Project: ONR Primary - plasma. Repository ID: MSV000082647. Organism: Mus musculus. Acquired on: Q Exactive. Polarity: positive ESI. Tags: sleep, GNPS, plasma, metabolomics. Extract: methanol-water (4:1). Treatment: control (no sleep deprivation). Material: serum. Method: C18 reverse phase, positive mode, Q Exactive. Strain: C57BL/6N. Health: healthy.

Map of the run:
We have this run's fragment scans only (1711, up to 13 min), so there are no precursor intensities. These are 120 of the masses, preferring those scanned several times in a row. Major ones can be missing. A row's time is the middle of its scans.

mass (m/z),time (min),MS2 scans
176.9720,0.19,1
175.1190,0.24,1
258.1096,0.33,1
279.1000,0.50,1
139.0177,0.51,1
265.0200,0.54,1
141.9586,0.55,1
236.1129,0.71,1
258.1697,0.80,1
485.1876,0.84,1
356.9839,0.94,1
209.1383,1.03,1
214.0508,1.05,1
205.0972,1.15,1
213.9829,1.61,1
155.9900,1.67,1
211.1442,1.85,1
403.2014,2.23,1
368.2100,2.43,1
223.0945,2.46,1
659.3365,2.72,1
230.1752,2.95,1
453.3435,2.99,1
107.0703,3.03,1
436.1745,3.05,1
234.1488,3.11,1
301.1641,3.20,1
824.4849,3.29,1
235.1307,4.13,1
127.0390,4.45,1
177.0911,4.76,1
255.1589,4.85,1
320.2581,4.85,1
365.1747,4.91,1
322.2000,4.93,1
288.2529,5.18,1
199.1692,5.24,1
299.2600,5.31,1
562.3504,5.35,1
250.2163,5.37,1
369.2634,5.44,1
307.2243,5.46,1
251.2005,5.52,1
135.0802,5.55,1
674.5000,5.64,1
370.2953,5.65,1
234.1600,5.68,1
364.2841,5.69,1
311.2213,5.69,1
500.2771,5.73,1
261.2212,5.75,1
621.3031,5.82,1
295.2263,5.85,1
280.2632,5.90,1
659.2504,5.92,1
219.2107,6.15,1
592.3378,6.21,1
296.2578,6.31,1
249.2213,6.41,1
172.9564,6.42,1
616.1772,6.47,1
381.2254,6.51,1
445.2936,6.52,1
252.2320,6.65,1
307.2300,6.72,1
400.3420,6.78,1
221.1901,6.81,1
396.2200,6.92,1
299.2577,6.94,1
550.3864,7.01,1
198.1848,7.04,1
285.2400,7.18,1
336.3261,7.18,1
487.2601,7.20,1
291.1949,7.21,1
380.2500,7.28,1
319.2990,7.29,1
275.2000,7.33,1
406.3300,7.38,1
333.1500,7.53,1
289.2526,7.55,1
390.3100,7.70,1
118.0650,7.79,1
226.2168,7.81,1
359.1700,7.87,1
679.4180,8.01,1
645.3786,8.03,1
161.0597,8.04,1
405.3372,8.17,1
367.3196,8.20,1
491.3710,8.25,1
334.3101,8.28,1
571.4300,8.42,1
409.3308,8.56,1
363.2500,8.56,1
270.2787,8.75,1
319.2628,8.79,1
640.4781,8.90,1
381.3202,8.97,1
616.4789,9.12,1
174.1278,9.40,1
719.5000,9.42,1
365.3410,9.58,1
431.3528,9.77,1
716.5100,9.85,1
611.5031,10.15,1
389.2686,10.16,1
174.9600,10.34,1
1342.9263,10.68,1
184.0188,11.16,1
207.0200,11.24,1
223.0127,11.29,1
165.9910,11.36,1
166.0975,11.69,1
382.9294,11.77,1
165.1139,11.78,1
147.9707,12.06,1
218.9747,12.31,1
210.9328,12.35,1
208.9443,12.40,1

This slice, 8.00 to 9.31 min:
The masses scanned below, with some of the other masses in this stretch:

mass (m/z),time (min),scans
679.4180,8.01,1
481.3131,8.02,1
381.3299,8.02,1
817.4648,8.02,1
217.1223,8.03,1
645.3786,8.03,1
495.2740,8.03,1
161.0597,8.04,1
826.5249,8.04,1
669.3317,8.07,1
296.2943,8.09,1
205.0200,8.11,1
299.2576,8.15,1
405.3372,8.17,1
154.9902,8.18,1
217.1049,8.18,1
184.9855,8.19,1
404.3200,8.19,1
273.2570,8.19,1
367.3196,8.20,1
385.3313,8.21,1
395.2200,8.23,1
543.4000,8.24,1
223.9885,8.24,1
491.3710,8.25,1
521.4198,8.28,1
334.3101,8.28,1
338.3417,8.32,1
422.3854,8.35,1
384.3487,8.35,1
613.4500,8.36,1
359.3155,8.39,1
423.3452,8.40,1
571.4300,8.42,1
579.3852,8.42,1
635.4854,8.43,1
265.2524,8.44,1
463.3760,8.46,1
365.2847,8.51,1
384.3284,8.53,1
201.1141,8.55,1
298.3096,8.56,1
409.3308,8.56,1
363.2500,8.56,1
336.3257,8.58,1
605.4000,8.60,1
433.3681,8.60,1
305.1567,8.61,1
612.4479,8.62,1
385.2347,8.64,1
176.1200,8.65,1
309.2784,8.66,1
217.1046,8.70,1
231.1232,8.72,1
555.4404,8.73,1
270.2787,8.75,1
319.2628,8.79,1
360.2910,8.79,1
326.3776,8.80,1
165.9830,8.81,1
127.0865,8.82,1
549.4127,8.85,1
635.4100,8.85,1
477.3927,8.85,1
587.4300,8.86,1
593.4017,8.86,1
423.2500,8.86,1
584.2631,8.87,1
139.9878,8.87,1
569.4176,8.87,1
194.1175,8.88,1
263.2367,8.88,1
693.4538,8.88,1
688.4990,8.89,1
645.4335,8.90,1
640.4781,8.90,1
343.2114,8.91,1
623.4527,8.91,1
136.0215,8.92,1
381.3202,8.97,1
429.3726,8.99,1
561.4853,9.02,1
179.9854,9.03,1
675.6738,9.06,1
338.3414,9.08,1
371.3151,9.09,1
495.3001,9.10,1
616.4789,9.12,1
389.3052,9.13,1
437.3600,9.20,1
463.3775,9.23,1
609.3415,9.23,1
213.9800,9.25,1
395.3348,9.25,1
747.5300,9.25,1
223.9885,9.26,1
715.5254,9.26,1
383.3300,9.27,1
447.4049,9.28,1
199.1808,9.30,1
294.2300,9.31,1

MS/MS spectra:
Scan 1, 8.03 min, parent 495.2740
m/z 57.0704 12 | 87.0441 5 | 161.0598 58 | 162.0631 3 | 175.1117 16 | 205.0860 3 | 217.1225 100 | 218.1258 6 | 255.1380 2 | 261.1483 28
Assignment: Best ion formula, uncertain: C30H39O6+. Estimated probability 0.60.
Annotated peaks: m/z 57.0704 C4H9+; m/z 87.0441 C4H7O2+; m/z 161.0598 C10H9O2+; m/z 175.1117 C12H15O+; m/z 217.1225 C14H17O2+; m/z 261.1483 C16H21O3+

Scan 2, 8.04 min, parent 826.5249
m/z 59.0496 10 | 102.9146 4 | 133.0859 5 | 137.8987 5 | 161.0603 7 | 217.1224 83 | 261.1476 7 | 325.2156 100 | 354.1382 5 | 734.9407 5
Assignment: Best ion formula, uncertain: C51H72NO8+. Estimated probability 0.58.
Structure candidates for C51H68O8 [M+NH4]+, most likely first: 0.12 Cc1cc(C(C)(CC(=O)OCCOC(=O)CC(C)(c2ccc(O)c(C(C)(C)C)c2)c2ccc(O)c(C(C)(C)C)c2)c2ccc(O)c(C(C)(C)C)c2)cc(C(C)(C)C)c1O; 0.08 CC(C)(C)c1ccc(C(C)(CC(=O)OCCCOC(=O)CC(C)(c2ccc(O)c(C(C)(C)C)c2)c2ccc(O)c(C(C)(C)C)c2)c2ccc(O)c(C(C)(C)C)c2)cc1O; 0.03 CC(COC(=O)CC(C)(c1ccc(O)c(C(C)(C)C)c1)c1ccc(O)c(C(C)(C)C)c1)OC(=O)CC(C)(c1ccc(O)c(C(C)(C)C)c1)c1ccc(O)c(C(C)(C)C)c1; 0.03 COc1ccc(C(C)(CC(=O)OCCOC(=O)CC(C)(c2ccc(O)c(C(C)(C)C)c2)c2ccc(O)c(C(C)(C)C)c2)c2ccc(O)c(C(C)(C)C)c2)cc1C(C)(C)C (in silico); 0.74 something else
Annotated peaks: m/z 59.0496 C3H7O+; m/z 161.0603 C10H9O2+; m/z 217.1224 C14H17O2+; m/z 325.2156 C22H29O2+

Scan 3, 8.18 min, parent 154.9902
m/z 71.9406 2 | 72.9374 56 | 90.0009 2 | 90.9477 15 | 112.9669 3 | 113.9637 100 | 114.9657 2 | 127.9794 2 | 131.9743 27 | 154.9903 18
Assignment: Reads as inorganic or metal-containing ion. Estimated probability 0.80.

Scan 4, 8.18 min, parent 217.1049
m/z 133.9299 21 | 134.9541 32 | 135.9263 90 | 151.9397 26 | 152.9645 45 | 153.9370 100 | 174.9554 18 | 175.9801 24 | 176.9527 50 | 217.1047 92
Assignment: Reads as inorganic or metal-containing ion. Estimated probability 0.80.

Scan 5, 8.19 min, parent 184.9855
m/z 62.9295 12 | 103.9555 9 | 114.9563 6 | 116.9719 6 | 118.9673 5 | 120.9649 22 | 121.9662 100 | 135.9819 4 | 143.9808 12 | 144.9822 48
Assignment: Reads as inorganic or metal-containing ion. Estimated probability 0.80.

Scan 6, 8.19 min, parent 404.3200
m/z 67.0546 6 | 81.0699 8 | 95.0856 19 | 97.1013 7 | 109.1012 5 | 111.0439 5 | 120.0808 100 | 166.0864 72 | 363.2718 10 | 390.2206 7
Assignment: Small ions: 120.0808 C8H10N+, 111.0439 C6H7O2+, 97.1013 C7H13+, 95.0856 C7H11+, 81.0699 C6H9+, 67.0546 C5H7+. Commonly read as 120.0808 (phenylalanine immonium), though other structures fit. Tentative formulas, best first: C22H46NO3S+ 0.29. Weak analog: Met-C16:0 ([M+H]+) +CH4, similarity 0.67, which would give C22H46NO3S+.

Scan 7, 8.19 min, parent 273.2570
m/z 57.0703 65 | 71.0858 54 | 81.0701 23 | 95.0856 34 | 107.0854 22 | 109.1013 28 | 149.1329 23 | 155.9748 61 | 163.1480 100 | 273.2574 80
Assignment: Composition C20H33+; not identified further. This scan alone may not settle the call. Estimated probability 0.96.
Annotated peaks: m/z 57.0703 C4H9+; m/z 71.0858 C5H11+; m/z 81.0701 C6H9+; m/z 95.0856 C7H11+; m/z 107.0854 C8H11+; m/z 109.1013 C8H13+; m/z 149.1329 C11H17+; m/z 163.1480 C12H19+; m/z 273.2574 C20H33+ (precursor)

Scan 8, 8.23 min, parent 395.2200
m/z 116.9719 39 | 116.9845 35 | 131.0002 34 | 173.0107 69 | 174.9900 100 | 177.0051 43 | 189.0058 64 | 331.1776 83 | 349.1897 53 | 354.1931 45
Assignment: Unknown.

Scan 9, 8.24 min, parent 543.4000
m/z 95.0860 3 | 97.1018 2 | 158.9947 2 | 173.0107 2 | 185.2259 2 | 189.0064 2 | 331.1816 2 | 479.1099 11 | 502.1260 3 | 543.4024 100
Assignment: Small ions: 97.1018 C7H13+, 95.0860 C7H11+.

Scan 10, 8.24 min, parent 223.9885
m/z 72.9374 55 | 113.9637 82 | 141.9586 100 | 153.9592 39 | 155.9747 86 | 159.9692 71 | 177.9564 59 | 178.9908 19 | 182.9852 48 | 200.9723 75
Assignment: Reads as inorganic or metal-containing ion. Estimated probability 0.80.

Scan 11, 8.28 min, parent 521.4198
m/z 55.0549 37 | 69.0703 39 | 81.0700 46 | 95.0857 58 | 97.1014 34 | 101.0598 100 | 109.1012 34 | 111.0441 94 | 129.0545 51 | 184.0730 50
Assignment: Formula only (level 4): C32H56O5, [M+H]+.
Annotated peaks: m/z 55.0549 C4H7+; m/z 69.0703 C5H9+; m/z 81.0700 C6H9+; m/z 95.0857 C7H11+; m/z 97.1014 C7H13+; m/z 101.0598 C5H9O2+; m/z 109.1012 C8H13+; m/z 111.0441 C6H7O2+; m/z 129.0545 C6H9O3+

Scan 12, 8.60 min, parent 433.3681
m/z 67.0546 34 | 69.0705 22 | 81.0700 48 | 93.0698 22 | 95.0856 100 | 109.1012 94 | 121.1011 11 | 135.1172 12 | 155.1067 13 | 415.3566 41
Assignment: Composition C28H49O3+; not identified further. Estimated probability 0.99.
Annotated peaks: m/z 67.0546 C5H7+; m/z 69.0705 C5H9+; m/z 81.0700 C6H9+; m/z 93.0698 C7H9+; m/z 95.0856 C7H11+; m/z 109.1012 C8H13+; m/z 121.1011 C9H13+; m/z 135.1172 C10H15+; m/z 155.1067 C9H15O2+; m/z 415.3566 C28H47O2+ (H2O lost)

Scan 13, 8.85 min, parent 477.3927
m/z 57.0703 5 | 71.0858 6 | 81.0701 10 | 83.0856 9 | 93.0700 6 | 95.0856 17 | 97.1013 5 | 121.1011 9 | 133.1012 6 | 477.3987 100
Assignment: Tentative formulas, best first: C30H53O4+ 0.51. The first would be C30H52O4 as [M+H]+. Assuming C30H53O4+: assigned ions: 133.1012 C10H13+, 121.1011 C9H13+, 97.1013 C7H13+, 95.0856 C7H11+, 93.0700 C7H9+, 83.0856 C6H11+, 81.0701 C6H9+, 71.0858 C5H11+, 57.0703 C4H9+.

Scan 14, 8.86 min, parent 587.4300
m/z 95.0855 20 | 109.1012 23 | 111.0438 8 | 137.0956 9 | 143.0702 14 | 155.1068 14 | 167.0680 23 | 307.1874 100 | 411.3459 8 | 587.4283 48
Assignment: Best ion formula, uncertain: C36H59O6+. This spectrum alone may not be enough to confirm it.

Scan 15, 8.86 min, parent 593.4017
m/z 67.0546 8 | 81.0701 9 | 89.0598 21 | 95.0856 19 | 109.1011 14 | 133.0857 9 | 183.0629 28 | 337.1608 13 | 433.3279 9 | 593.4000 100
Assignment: C32H58NaO8+; most likely C32H58O8 as [M+Na]+. No structure assigned. Estimated probability 0.88.
Annotated peaks: m/z 67.0546 C5H7+; m/z 81.0701 C6H9+; m/z 95.0856 C7H11+; m/z 109.1011 C8H13+; m/z 183.0629 C7H12NaO4+; m/z 433.3279 C25H46NaO4+; m/z 593.4000 C32H58NaO8+ (precursor)

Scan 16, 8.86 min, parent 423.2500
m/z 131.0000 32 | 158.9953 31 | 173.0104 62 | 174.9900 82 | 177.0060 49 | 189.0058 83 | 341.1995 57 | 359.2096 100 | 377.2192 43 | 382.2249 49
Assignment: Not annotated.

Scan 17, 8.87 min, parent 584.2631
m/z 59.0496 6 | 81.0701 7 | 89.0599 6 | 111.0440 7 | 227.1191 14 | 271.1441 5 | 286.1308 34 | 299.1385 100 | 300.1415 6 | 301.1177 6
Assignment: Small ions: 111.0440 C6H7O2+, 89.0599 C4H9O2+, 81.0701 C6H9+, 59.0496 C3H7O+.

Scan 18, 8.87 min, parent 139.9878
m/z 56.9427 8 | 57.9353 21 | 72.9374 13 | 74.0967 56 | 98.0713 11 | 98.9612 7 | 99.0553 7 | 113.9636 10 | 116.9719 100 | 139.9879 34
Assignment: No annotation.

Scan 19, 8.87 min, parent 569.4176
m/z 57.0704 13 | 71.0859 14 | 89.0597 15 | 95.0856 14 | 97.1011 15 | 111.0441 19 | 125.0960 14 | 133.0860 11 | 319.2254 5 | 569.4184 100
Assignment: Best ion formula, uncertain: C34H58NaO5+. Another ion of the same compound would help confirm this. Estimated probability 0.83.
Annotated peaks: m/z 57.0704 C4H9+; m/z 71.0859 C5H11+; m/z 95.0856 C7H11+; m/z 97.1011 C7H13+; m/z 111.0441 C6H7O2+; m/z 125.0960 C8H13O+; m/z 319.2254 C18H32NaO3+; m/z 569.4184 C34H58NaO5+ (precursor)

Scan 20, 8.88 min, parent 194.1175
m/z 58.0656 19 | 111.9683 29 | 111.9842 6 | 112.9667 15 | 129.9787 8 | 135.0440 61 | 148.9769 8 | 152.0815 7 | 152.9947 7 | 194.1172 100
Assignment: Tentatively (4-carboxyphenyl)methyl-trimethylazanium, C[N+](C)(C)Cc1ccc(C(=O)O)cc1 (C11H16NO2, [M]+).

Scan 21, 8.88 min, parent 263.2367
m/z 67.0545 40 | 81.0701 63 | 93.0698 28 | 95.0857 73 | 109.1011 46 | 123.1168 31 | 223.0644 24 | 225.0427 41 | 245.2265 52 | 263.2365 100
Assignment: Composition C18H31O+; not identified further. Estimated probability 1.00. Class: Fatty Acyls.
Annotated peaks: m/z 67.0545 C5H7+; m/z 81.0701 C6H9+; m/z 93.0698 C7H9+; m/z 95.0857 C7H11+; m/z 109.1011 C8H13+; m/z 123.1168 C9H15+; m/z 245.2265 C18H29+ (H2O lost); m/z 263.2365 C18H31O+ (precursor)

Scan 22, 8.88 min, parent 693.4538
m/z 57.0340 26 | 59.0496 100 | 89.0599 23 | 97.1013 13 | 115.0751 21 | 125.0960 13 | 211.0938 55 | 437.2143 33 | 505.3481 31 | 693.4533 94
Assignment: Best ion formula, uncertain: C37H66NaO10+.
Annotated peaks: m/z 57.0340 C3H5O+; m/z 59.0496 C3H7O+; m/z 97.1013 C7H13+; m/z 115.0751 C6H11O2+; m/z 125.0960 C8H13O+; m/z 211.0938 C9H16NaO4+; m/z 437.2143 C21H34NaO8+; m/z 693.4533 C37H66NaO10+ (precursor)

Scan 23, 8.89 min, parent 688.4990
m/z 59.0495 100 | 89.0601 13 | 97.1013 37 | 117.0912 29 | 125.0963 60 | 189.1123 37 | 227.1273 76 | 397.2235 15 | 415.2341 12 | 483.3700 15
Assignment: Best ion formula, uncertain: C37H70NO10+.
Annotated peaks: m/z 59.0495 C3H7O+; m/z 97.1013 C7H13+; m/z 117.0912 C6H13O2+; m/z 125.0963 C8H13O+; m/z 189.1123 C9H17O4+; m/z 227.1273 C12H19O4+; m/z 415.2341 C21H35O8+; m/z 483.3700 C28H51O6+

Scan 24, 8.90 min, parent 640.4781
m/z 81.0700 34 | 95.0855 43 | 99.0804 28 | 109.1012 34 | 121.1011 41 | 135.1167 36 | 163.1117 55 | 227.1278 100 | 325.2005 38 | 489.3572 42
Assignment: Best ion formula, uncertain: C36H66NO8+. Estimated probability 0.69.
Annotated peaks: m/z 81.0700 C6H9+; m/z 95.0855 C7H11+; m/z 99.0804 C6H11O+; m/z 109.1012 C8H13+; m/z 121.1011 C9H13+; m/z 135.1167 C10H15+; m/z 163.1117 C11H15O+; m/z 227.1278 C12H19O4+; m/z 325.2005 C18H29O5+

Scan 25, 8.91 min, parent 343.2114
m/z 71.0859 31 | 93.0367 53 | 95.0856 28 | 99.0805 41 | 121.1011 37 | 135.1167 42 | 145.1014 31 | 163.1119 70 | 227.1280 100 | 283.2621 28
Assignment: Best ion formula, uncertain: C18H31O6+. Estimated probability 0.69.
Annotated peaks: m/z 71.0859 C5H11+; m/z 95.0856 C7H11+; m/z 99.0805 C6H11O+; m/z 121.1011 C9H13+; m/z 135.1167 C10H15+; m/z 145.1014 C11H13+; m/z 163.1119 C11H15O+; m/z 227.1280 C12H19O4+

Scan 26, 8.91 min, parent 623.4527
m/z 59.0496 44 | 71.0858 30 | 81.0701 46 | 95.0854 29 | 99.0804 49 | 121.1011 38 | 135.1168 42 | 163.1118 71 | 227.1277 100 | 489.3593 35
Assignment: Best ion formula, uncertain: C36H63O8+. Estimated probability 0.65.
Annotated peaks: m/z 59.0496 C3H7O+; m/z 71.0858 C5H11+; m/z 81.0701 C6H9+; m/z 95.0854 C7H11+; m/z 99.0804 C6H11O+; m/z 121.1011 C9H13+; m/z 135.1168 C10H15+; m/z 163.1118 C11H15O+; m/z 227.1277 C12H19O4+; m/z 489.3593 C30H49O5+

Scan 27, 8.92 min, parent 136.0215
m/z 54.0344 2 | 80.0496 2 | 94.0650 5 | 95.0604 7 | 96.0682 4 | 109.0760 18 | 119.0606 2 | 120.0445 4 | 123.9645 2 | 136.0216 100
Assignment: Best ion formula, uncertain: C7H6NS+. This spectrum alone may not be enough to confirm it.

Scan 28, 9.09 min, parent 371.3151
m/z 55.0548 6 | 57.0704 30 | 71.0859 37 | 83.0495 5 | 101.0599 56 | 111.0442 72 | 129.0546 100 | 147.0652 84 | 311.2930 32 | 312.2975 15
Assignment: [M+H]+ of C22H42O4. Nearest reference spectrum Di(2-ethylhexyl) adipate, CCCCC(CC)COC(=O)CCCCC(=O)OCC(CC)CCCC; the fit is partial, so an isomer is as likely. Compound class: Lipids and lipid-like molecules / Fatty Acyls.
Annotated peaks: m/z 55.0548 C4H7+; m/z 57.0704 C4H9+; m/z 71.0859 C5H11+; m/z 83.0495 C5H7O+; m/z 101.0599 C5H9O2+; m/z 111.0442 C6H7O2+; m/z 129.0546 C6H9O3+; m/z 147.0652 C6H11O4+

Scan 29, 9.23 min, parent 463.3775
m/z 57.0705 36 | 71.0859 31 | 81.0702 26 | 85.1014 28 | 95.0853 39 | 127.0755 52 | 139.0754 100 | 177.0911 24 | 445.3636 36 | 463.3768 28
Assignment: Composition C29H51O4+; not identified further. Estimated probability 0.98.
Annotated peaks: m/z 57.0705 C4H9+; m/z 71.0859 C5H11+; m/z 81.0702 C6H9+; m/z 85.1014 C6H13+; m/z 95.0853 C7H11+; m/z 127.0755 C7H11O2+; m/z 139.0754 C8H11O2+; m/z 177.0911 C11H13O2+; m/z 463.3768 C29H51O4+ (precursor)

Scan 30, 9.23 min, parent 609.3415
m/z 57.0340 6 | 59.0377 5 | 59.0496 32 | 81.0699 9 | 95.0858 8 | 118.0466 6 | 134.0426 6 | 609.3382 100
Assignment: Small ions: 95.0858 C7H11+, 81.0699 C6H9+, 59.0496 C3H7O+, 57.0340 C3H5O+.

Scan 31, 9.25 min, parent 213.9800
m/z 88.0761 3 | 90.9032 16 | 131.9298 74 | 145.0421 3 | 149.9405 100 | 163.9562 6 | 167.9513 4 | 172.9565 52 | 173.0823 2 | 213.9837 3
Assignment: Reads as inorganic or metal-containing ion. Estimated probability 0.80.

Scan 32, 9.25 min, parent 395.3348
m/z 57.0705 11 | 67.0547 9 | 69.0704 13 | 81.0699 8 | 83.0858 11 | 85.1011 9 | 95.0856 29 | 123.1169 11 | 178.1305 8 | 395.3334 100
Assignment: Small ions: 123.1169 C9H15+, 95.0856 C7H11+, 85.1011 C6H13+, 83.0858 C6H11+, 81.0699 C6H9+, 69.0704 C5H9+, 67.0547 C5H7+, 57.0705 C4H9+.

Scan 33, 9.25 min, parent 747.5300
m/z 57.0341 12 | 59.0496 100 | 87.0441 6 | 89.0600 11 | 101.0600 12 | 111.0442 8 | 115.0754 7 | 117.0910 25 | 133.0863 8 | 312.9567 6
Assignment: Small ions: 133.0863 C6H13O3+, 117.0910 C6H13O2+, 115.0754 C6H11O2+, 111.0442 C6H7O2+, 101.0600 C5H9O2+, 89.0600 C4H9O2+, 87.0441 C4H7O2+, 59.0496 C3H7O+, 57.0341 C3H5O+. Tentative formulas, best first: C46H71N2O6+ 0.14.

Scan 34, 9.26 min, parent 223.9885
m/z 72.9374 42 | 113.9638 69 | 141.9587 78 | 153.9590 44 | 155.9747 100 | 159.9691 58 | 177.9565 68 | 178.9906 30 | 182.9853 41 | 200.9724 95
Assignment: Reads as inorganic or metal-containing ion. Estimated probability 0.80.

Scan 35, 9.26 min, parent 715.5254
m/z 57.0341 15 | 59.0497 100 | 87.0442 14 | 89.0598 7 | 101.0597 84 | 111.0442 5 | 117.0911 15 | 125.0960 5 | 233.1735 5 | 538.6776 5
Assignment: Small ions: 117.0911 C6H13O2+, 101.0597 C5H9O2+, 89.0598 C4H9O2+, 87.0442 C4H7O2+, 59.0497 C3H7O+, 57.0341 C3H5O+. Tentative formulas, best first: C40H76O8P+ 0.47; C42H71N2O7+ 0.34.

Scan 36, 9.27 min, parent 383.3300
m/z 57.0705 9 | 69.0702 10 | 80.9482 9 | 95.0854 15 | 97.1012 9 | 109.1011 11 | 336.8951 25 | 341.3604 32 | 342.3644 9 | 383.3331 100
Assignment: Best ion formula, uncertain: C27H43O+. This spectrum alone may not be enough to confirm it.

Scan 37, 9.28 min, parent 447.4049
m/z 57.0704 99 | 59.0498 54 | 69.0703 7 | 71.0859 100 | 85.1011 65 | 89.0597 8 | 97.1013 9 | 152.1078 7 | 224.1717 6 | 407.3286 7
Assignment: C26H55O5+; most likely C26H54O5 as [M+H]+. No structure assigned. Estimated probability 0.95. Class: Organooxygen compounds.
Structure candidates for C26H54O5 [M+H]+, most likely first: 0.16 CCCCCCCCCCCCCCOCC(C)OCC(C)OCC(C)OCC(C)O (in silico); 0.05 2-[2-[2-(2-octadecoxyethoxy)ethoxy]ethoxy]ethanol, CCCCCCCCCCCCCCCCCCOCCOCCOCCOCCO; 0.79 something else
Annotated peaks: m/z 57.0704 C4H9+; m/z 59.0498 C3H7O+; m/z 69.0703 C5H9+; m/z 71.0859 C5H11+; m/z 85.1011 C6H13+; m/z 97.1013 C7H13+

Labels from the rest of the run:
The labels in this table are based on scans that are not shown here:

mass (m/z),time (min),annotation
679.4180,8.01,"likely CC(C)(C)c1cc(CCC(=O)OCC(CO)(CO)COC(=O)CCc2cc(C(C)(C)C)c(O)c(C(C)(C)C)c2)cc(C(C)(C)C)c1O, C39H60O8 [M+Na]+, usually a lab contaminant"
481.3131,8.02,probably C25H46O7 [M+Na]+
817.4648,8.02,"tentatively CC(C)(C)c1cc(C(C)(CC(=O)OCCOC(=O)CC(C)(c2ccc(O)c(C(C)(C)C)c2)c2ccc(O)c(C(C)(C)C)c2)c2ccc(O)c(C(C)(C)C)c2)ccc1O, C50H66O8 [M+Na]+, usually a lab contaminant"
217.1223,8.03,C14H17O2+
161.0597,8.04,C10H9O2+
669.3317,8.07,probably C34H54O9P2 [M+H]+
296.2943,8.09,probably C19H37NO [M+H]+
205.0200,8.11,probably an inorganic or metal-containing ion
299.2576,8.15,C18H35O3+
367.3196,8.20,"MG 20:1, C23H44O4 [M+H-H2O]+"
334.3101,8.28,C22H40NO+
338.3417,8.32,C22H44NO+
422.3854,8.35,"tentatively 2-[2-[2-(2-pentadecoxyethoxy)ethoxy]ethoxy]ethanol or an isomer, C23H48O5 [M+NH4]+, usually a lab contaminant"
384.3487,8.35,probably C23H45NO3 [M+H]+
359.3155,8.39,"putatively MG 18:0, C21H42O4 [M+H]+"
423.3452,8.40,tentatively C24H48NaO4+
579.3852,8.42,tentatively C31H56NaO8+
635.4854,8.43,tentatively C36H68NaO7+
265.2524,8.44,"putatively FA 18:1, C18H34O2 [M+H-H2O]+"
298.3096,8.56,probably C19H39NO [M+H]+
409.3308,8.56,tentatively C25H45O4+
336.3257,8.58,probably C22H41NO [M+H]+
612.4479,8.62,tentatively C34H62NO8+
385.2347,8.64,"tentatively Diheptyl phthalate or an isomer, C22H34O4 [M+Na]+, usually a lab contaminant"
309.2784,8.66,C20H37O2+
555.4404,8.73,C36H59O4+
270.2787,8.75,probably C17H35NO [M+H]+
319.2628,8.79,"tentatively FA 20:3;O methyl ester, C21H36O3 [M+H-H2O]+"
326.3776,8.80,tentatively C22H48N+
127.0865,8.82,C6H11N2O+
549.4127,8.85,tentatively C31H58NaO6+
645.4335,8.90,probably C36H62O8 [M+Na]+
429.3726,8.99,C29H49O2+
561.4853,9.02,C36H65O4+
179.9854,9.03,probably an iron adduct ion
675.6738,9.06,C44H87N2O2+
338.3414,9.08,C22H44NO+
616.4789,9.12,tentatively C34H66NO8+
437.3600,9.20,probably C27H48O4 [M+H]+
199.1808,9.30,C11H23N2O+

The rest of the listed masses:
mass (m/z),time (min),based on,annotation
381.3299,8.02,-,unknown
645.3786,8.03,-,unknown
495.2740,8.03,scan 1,tentatively C30H39O6+
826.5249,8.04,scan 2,tentatively C51H72NO8+
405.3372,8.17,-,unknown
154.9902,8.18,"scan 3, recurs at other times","probably an inorganic or metal-containing ion (perhaps background, or a peak's tail)"
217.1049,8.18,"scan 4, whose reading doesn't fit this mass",unknown
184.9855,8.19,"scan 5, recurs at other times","probably an inorganic or metal-containing ion (perhaps background, or a peak's tail)"
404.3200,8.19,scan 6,unknown
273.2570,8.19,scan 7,probably C20H33+
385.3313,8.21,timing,probably [M+H]+ of the molecule that gives 367.3196 (MG 20:1)
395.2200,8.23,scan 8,unknown
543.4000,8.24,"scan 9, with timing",probably [M+Na]+ of the molecule that gives 521.4198 (C32H56O5)
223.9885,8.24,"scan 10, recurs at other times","probably an inorganic or metal-containing ion (perhaps background, or a peak's tail)"
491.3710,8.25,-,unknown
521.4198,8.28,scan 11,probably C32H56O5 [M+H]+
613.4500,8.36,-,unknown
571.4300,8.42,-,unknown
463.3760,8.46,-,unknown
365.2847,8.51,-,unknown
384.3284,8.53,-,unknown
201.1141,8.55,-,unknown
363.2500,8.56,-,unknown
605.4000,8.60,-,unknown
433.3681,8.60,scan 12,C28H49O3+
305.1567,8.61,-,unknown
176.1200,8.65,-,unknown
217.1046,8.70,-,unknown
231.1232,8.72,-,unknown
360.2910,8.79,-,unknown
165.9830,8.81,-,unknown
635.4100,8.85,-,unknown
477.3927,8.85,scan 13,unknown
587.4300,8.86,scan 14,tentatively C36H59O6+
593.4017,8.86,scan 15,probably C32H58O8 [M+Na]+
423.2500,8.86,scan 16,unknown
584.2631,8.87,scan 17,unknown
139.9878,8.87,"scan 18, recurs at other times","unknown (perhaps background, or a peak's tail)"
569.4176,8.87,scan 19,tentatively C34H58NaO5+
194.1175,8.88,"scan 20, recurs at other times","tentatively (4-carboxyphenyl)methyl-trimethylazanium, C11H16NO2 [M]+, usually a lab contaminant (perhaps background, or a peak's tail)"
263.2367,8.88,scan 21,C18H31O+
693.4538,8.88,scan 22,tentatively C37H66NaO10+
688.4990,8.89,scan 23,tentatively C37H70NO10+
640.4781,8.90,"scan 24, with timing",probably [M+NH4]+ of the molecule that gives 645.4335 (C36H62O8)
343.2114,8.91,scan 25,tentatively C18H31O6+
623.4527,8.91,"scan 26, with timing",probably [M+H]+ of the molecule that gives 645.4335 (C36H62O8)
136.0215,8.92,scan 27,tentatively C7H6NS+
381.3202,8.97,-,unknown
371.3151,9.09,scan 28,"tentatively Di(2-ethylhexyl) adipate or an isomer, C22H42O4 [M+H]+, usually a lab contaminant"
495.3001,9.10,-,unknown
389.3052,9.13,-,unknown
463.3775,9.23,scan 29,C29H51O4+
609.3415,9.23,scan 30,unknown
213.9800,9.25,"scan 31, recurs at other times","probably an inorganic or metal-containing ion (perhaps background, or a peak's tail)"
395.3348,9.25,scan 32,unknown
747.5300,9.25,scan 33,unknown
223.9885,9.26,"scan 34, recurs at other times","probably an inorganic or metal-containing ion (perhaps background, or a peak's tail)"
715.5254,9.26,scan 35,unknown
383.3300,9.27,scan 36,tentatively C27H43O+
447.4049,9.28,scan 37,probably C26H54O5 [M+H]+
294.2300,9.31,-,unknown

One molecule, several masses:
- At 8.20 min, 2 masses probably come from one molecule, MG 20:1 (C23H44O4): 367.3196 [M+H-H2O]+ and 385.3313 [M+H]+.
- At 8.28 min, 2 masses probably come from one molecule, C32H56O5: 521.4198 [M+H]+ and 543.4000 [M+Na]+.
- At 8.90 min, 3 masses probably come from one molecule, C36H62O8: 645.4335 [M+Na]+, 623.4527 [M+H]+ and 640.4781 [M+NH4]+.